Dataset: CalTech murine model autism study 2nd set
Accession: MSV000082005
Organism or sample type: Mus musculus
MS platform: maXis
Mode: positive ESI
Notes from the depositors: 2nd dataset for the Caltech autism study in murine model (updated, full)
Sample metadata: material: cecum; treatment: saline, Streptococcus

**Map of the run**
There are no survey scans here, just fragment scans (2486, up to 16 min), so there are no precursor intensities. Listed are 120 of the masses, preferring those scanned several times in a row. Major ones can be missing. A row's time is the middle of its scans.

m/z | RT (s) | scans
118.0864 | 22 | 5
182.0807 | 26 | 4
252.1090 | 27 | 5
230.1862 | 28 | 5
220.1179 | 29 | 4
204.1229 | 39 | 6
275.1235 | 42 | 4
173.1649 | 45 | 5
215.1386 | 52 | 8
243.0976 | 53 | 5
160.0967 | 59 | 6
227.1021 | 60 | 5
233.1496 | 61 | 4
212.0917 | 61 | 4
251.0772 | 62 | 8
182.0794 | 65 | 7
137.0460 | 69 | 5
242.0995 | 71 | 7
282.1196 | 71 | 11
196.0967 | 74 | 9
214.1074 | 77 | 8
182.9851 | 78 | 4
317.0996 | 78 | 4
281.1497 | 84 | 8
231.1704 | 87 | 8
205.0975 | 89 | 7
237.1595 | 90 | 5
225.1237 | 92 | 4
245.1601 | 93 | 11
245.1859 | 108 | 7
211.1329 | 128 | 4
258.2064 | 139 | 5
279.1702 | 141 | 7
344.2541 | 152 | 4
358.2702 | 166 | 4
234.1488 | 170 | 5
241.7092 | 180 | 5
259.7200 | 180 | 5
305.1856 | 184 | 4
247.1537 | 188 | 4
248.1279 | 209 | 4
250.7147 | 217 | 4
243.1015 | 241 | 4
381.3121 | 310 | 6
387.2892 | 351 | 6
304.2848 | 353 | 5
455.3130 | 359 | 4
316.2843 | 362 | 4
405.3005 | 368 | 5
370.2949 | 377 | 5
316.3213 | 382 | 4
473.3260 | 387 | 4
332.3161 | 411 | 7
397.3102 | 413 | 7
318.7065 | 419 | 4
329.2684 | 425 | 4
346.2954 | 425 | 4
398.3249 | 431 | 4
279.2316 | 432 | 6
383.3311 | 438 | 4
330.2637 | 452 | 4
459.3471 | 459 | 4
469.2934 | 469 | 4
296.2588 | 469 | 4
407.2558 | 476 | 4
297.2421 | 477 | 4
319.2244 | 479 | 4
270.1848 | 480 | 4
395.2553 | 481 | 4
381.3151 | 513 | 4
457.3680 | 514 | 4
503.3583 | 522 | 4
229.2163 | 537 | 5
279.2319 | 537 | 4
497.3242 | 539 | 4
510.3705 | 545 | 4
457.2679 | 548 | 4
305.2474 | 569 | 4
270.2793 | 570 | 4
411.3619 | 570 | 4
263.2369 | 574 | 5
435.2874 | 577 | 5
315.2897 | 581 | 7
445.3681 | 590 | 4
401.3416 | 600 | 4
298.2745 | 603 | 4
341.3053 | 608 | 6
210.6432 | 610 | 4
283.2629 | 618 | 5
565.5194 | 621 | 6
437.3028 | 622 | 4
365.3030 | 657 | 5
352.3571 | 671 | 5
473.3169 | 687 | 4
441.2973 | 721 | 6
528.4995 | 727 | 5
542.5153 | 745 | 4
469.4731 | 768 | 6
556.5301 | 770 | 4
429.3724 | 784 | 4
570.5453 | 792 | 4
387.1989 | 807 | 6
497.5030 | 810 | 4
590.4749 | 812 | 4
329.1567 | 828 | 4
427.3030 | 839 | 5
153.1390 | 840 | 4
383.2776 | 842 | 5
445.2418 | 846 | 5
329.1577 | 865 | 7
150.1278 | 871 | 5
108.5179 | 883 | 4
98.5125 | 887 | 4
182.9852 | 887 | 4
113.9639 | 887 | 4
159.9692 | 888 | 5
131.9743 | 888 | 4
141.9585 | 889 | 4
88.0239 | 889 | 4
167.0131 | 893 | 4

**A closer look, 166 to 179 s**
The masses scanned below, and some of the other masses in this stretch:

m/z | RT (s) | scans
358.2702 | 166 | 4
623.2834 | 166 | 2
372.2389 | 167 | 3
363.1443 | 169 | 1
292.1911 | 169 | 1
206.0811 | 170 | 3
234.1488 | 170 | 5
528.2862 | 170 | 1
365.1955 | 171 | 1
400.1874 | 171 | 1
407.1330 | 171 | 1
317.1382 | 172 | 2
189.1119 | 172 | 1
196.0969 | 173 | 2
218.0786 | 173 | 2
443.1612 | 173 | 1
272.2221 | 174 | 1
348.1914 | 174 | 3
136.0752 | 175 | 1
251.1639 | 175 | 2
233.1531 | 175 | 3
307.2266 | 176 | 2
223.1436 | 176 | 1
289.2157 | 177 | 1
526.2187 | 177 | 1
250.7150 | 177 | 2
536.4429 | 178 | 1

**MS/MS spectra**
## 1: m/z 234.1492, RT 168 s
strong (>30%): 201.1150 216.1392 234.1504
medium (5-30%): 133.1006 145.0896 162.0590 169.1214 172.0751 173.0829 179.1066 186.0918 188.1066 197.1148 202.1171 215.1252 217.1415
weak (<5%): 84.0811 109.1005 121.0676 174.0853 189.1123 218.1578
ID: The ion is C14H20NO2+. (p = 1.00). Likely class: Indoles and derivatives.
Peak formulas, by exact mass:
  234.1504: C14H20NO2+ precursor
  216.1392: C14H18NO+ loss of H2O
  201.1150: C13H15NO+•
  188.1066: C12H14NO+ loss of C2H6O
  186.0918: C12H12NO+
  179.1066: C11H15O2+ loss of C3H5N
  173.0829: C11H11NO+•
  172.0751: C11H10NO+
  169.1214: C10H17O2+ loss of C4H3N
  133.1006: C10H13+
  109.1005: C8H13+
  84.0811: C5H10N+

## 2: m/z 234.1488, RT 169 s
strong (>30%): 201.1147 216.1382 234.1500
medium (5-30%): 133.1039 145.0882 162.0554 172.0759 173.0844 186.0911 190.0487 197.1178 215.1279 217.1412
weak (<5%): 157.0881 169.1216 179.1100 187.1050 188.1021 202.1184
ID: The ion is C14H20NO2+. (p = 1.00).
Peak formulas, by exact mass:
  234.1500: C14H20NO2+ precursor
  216.1382: C14H18NO+ loss of H2O
  201.1147: C13H15NO+•
  186.0911: C12H12NO+
  173.0844: C11H11NO+•
  172.0759: C11H10NO+
  169.1216: C10H17O2+ loss of C4H3N
  162.0554: C9H8NO2+ loss of C5H12

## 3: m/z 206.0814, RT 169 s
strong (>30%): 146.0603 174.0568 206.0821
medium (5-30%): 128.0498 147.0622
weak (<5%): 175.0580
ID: Tentative composition C11H12NO3+. A better scan would help confirm this. (p = 0.79).
Peak formulas, by exact mass:
  206.0821: C11H12NO3+ precursor
  146.0603: C9H8NO+ loss of C2H4O2
  128.0498: C9H6N+ loss of C2H6O3

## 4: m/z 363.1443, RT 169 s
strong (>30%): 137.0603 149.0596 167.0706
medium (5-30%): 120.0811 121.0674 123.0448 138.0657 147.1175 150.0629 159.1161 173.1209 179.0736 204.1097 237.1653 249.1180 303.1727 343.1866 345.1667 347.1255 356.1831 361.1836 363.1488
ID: Ion C19H23O7+, likely [M+H]+ of C19H22O7; structure open. (p = 0.77).
Peak formulas, by exact mass:
  363.1488: C19H23O7+ precursor
  167.0706: C9H11O3+
  159.1161: C12H15+
  149.0596: C9H9O2+
  147.1175: C11H15+
  137.0603: C8H9O2+
  123.0448: C7H7O2+

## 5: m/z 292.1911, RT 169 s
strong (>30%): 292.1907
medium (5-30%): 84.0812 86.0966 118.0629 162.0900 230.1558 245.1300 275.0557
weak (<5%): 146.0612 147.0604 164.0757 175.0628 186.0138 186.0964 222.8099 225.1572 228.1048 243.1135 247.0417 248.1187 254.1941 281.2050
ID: Ion C17H26NO3+, likely [M+H]+ of C17H25NO3; structure open.

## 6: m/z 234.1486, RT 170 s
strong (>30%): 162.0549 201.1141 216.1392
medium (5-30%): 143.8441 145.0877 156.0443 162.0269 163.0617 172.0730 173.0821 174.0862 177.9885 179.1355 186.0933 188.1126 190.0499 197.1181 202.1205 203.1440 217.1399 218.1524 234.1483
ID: The ion is C14H20NO2+. (p = 0.98).
Peak formulas, by exact mass:
  234.1483: C14H20NO2+ precursor
  216.1392: C14H18NO+ loss of H2O
  201.1141: C13H15NO+•
  162.0549: C9H8NO2+ loss of C5H12
  145.0877: C10H11N+•

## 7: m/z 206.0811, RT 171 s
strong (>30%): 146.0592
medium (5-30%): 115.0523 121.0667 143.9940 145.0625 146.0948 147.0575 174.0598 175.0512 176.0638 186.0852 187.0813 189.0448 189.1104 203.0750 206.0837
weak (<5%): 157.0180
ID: Ion C11H12NO3+, likely [M+H]+ of C11H11NO3; structure open. (p = 0.72).
Peak formulas, by exact mass:
  206.0837: C11H12NO3+ precursor
  146.0592: C9H8NO+ loss of C2H4O2

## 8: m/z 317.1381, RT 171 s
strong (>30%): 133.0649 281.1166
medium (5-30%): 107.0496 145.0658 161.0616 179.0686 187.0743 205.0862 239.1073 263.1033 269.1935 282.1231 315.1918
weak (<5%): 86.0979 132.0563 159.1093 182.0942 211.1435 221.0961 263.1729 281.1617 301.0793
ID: Ion C18H21O5+, likely [M+H]+ of C18H20O5; structure open. (p = 0.95).
Peak formulas, by exact mass:
  281.1166: C18H17O3+ loss of 2 H2O
  239.1073: C16H15O2+ loss of C2H6O3
  205.0862: C12H13O3+
  187.0743: C12H11O2+
  145.0658: C10H9O+
  133.0649: C9H9O+
  107.0496: C7H7O+

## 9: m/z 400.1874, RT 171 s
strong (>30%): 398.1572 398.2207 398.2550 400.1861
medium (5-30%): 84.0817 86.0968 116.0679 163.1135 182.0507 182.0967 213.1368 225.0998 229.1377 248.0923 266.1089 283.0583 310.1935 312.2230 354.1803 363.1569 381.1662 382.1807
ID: Neutral losses: CH2O2 to 354.1803. Low-mass fragments fit 86.0968 C5H12N+, 84.0817 C5H10N+. Often a marker: 86.0968 (leucine or isoleucine immonium), 84.0817 (lysine or pipecolate immonium); isomers are possible. No formula scored well. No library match.

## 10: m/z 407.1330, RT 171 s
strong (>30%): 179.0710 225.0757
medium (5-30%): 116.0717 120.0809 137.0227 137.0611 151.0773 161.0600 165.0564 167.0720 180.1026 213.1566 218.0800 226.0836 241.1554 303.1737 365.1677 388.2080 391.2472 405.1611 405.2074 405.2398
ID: Tentative composition C20H23O9+. (p = 0.73).
Peak formulas, by exact mass:
  225.0757: C11H13O5+
  179.0710: C10H11O3+
  161.0600: C10H9O2+
  137.0611: C8H9O2+
  137.0227: C7H5O3+

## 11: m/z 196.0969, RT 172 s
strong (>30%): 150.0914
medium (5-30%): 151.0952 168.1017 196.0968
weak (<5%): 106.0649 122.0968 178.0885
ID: Ion C10H14NO3+, likely [M+H]+ of C10H13NO3; structure open. (p = 0.85).
Peak formulas, by exact mass:
  196.0968: C10H14NO3+ precursor
  168.1017: C9H14NO2+ loss of CO
  150.0914: C9H12NO+ loss of CH2O2
  106.0649: C7H8N+ loss of C3H6O3

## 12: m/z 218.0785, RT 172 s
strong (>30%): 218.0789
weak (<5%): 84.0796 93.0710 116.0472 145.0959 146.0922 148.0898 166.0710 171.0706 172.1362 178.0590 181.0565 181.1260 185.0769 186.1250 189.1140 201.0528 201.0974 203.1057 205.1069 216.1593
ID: Elutes with scan 11, and the two masses fit one molecule, C10H13NO3, as [M+H]+ there and [M+Na]+ here. So this ion is probably C10H13NNaO3+.

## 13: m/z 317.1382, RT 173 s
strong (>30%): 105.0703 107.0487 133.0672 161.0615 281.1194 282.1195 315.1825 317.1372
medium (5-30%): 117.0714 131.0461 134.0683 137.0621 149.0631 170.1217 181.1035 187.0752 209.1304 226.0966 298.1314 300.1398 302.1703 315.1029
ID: Ion C18H21O5+, likely [M+H]+ of C18H20O5; structure open. Much of the strong signal is not assigned to this ion.

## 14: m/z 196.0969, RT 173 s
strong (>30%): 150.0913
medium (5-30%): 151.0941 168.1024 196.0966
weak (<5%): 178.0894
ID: Ion C10H14NO3+, likely [M+H]+ of C10H13NO3; structure open. (p = 0.85).
Peak formulas, by exact mass:
  196.0966: C10H14NO3+ precursor
  168.1024: C9H14NO2+ loss of CO
  150.0913: C9H12NO+ loss of CH2O2

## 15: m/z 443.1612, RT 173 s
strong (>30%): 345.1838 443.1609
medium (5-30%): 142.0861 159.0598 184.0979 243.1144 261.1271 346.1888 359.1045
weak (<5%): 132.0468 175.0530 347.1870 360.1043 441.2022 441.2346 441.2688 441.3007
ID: Ion C16H32N2O8PS+, likely [M+H]+ of C16H31N2O8PS; structure open. (p = 0.90). Likely class: Carboxylic acids and derivatives.
Structure candidates for C16H31N2O8PS [M+H]+, most likely first:
  13% CCCCC(=O)SCCNC(=O)CCNC(=O)C(O)C(C)(C)COP(=O)(O)O (in silico)
  6% CC(C)CC(=O)SCCNC(=O)CCNC(=O)C(O)C(C)(C)COP(=O)(O)O (in silico)
  81% not listed
Peak formulas, by exact mass:
  443.1609: C16H32N2O8PS+ precursor
  359.1045: C11H24N2O7PS+ loss of C5H8O
  345.1838: C16H29N2O4S+ loss of H3PO4
  184.0979: C9H14NO3+
  159.0598: C6H11N2OS+
  142.0861: C7H12NO2+
  132.0468: C5H10NOS+

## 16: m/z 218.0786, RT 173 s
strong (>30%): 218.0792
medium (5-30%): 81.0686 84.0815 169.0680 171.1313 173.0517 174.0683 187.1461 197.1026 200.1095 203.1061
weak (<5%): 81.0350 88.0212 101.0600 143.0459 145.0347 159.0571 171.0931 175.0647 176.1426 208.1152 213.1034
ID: Elutes with scan 11, and the two masses fit one molecule, C10H13NO3, as [M+H]+ there and [M+Na]+ here. So this ion is probably C10H13NNaO3+.

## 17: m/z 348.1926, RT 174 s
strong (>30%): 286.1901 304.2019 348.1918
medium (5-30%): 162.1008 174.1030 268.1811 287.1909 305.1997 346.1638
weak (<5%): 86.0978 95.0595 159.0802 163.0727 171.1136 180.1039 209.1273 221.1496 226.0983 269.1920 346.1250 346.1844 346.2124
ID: Tentative composition C18H26N3O4+. (p = 0.60).
Peak formulas, by exact mass:
  348.1918: C18H26N3O4+ precursor
  304.2019: C17H26N3O2+ loss of CO2
  286.1901: C17H24N3O+ loss of CH2O3
  268.1811: C17H22N3+ loss of CH4O4
  221.1496: C9H21N2O4+
  209.1273: C11H17N2O2+
  174.1030: C10H12N3+
  171.1136: C8H15N2O2+
  163.0727: C5H11N2O4+
  159.0802: C11H11O+
  95.0595: C5H7N2+
  86.0978: C5H12N+

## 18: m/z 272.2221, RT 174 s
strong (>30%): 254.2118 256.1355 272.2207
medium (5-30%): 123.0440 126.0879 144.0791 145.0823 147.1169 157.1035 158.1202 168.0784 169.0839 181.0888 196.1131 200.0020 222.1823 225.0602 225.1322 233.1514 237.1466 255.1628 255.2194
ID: The ion is C15H30NO3+.

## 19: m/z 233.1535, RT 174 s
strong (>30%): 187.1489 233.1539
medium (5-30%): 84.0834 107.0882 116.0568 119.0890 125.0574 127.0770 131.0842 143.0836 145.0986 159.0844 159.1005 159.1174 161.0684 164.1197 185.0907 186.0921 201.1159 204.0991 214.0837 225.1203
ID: The ion is C15H21O2+.

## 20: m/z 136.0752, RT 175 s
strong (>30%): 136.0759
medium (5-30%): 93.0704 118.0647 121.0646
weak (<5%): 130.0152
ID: The ion is C8H10NO+. (p = 0.97).
Peak formulas, by exact mass:
  136.0759: C8H10NO+ precursor
  118.0647: C8H8N+ loss of H2O
  93.0704: C7H9+ loss of HNCO

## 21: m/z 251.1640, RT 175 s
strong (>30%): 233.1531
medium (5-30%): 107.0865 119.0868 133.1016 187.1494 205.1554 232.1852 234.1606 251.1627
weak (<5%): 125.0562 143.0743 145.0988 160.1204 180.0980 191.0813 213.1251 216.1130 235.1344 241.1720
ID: Ion C15H23O3+, likely [M+H]+ of C15H22O3; structure open. (p = 0.82).
Peak formulas, by exact mass:
  251.1627: C15H23O3+ precursor
  235.1344: C14H19O3+ loss of CH4
  234.1606: C15H22O2+•
  233.1531: C15H21O2+ loss of H2O
  187.1494: C14H19+ loss of CH2O2 + H2O
  133.1016: C10H13+
  119.0868: C9H11+
  107.0865: C8H11+

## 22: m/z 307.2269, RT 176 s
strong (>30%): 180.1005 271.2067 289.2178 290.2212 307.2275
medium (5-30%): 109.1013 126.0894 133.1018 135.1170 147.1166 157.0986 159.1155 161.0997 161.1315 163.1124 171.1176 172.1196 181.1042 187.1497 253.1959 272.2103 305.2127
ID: Tentatively Oxandrolone, CC12COC(=O)CC1CCC1C2CCC2(C)C1CCC2(C)O (C19H30O3, [M+H]+). (p = 0.57).
Structure candidates for C19H30O3 [M+H]+, most likely first:
  57% Oxandrolone, CC12COC(=O)CC1CCC1C2CCC2(C)C1CCC2(C)O
  4% CC1C(=O)CCC2(C)C1CCC1CC3CC12CCC3(O)CO
  4% CC12CCC3C(CCC4C(=O)C(O)CCC43C)C1CCC2O
  35% not listed
Peak formulas, by exact mass:
  307.2275: C19H31O3+ precursor
  289.2178: C19H29O2+ loss of H2O
  271.2067: C19H27O+ loss of 2 H2O
  253.1959: C19H25+ loss of 3 H2O
  187.1497: C14H19+
  163.1124: C11H15O+
  161.1315: C12H17+
  147.1166: C11H15+
  135.1170: C10H15+
  133.1018: C10H13+
  109.1013: C8H13+

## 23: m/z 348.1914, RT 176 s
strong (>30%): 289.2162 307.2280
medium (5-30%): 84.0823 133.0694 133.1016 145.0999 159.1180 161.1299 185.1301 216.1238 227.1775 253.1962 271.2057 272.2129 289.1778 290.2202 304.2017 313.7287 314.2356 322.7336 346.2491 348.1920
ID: Neutral losses: CO2 to 304.2017. Low-mass fragments fit 159.1180 C12H15+, 133.1016 C10H13+. No formula scored well. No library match.

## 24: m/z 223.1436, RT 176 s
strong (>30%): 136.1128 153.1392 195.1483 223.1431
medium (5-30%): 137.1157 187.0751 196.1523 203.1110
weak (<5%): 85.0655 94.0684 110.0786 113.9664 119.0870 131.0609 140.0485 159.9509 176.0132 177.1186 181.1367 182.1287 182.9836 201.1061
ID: Tentative composition C12H19N2O2+. The call may need more than this one scan. (p = 0.66).
Peak formulas, by exact mass:
  223.1431: C12H19N2O2+ precursor
  195.1483: C11H19N2O+ loss of CO
  153.1392: C9H17N2+ loss of C3H2O2
  136.1128: C9H14N+ loss of C3H5NO2
  119.0870: C9H11+
  85.0655: C5H9O+

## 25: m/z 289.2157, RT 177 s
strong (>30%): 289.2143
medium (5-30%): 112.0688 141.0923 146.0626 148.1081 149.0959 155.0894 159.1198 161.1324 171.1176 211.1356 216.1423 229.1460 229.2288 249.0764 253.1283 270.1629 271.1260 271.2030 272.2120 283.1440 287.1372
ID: Tentative composition C19H29O2+.

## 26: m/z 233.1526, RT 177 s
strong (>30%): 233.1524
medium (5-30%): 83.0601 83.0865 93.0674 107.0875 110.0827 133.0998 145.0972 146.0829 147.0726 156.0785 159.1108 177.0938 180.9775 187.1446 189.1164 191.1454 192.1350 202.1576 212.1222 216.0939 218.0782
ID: The ion is C15H21O2+. A better scan would help confirm this. Much of the strong signal is not assigned to this ion.

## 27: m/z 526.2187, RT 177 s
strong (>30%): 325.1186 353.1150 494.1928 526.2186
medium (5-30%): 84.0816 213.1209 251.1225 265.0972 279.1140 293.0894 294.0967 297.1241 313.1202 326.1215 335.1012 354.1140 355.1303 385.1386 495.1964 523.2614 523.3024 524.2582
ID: Tentative composition C27H32N3O8+. (p = 0.66).
Peak formulas, by exact mass:
  526.2186: C27H32N3O8+ precursor
  494.1928: C26H28N3O7+ loss of CH4O
  385.1386: C20H21N2O6+
  355.1303: C19H19N2O5+
  353.1150: C19H17N2O5+
  335.1012: C19H15N2O4+
  325.1186: C18H17N2O4+
  313.1202: C17H17N2O4+
  297.1241: C17H17N2O3+
  294.0967: C14H16NO6+
  293.0894: C14H15NO6+•
  279.1140: C17H15N2O2+
  265.0972: C16H13N2O2+
  251.1225: C9H19N2O6+
  84.0816: C5H10N+

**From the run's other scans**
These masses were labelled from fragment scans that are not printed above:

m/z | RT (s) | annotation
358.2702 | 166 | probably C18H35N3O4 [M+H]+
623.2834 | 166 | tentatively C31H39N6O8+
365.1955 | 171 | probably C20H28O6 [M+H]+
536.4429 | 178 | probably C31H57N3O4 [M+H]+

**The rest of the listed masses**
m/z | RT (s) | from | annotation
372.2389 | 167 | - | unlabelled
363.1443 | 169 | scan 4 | probably C19H22O7 [M+H]+
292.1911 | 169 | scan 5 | probably C17H25NO3 [M+H]+
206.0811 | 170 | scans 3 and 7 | probably C11H11NO3 [M+H]+
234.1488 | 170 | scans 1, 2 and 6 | C14H20NO2+
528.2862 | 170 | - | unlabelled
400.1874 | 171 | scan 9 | unlabelled
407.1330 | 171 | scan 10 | tentatively C20H23O9+
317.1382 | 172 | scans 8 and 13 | probably C18H20O5 [M+H]+
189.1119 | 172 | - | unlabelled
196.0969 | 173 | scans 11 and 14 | probably C10H13NO3 [M+H]+
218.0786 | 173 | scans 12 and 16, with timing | probably [M+Na]+ of the molecule that gives 196.0969 (C10H13NO3)
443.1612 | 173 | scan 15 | probably C16H31N2O8PS [M+H]+
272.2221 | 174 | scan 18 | probably C15H30NO3+
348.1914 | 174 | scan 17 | tentatively C18H26N3O4+
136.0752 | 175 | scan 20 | C8H10NO+
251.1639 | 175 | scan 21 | probably C15H22O3 [M+H]+
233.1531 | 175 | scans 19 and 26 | probably C15H21O2+
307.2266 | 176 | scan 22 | tentatively Oxandrolone, C19H30O3 [M+H]+
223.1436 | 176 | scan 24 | tentatively C12H19N2O2+
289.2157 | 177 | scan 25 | tentatively C19H29O2+
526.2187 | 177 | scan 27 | tentatively C27H32N3O8+
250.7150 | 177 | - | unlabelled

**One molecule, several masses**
- At 173 s, 2 masses probably come from one molecule, C10H13NO3: 196.0969 [M+H]+ and 218.0786 [M+Na]+.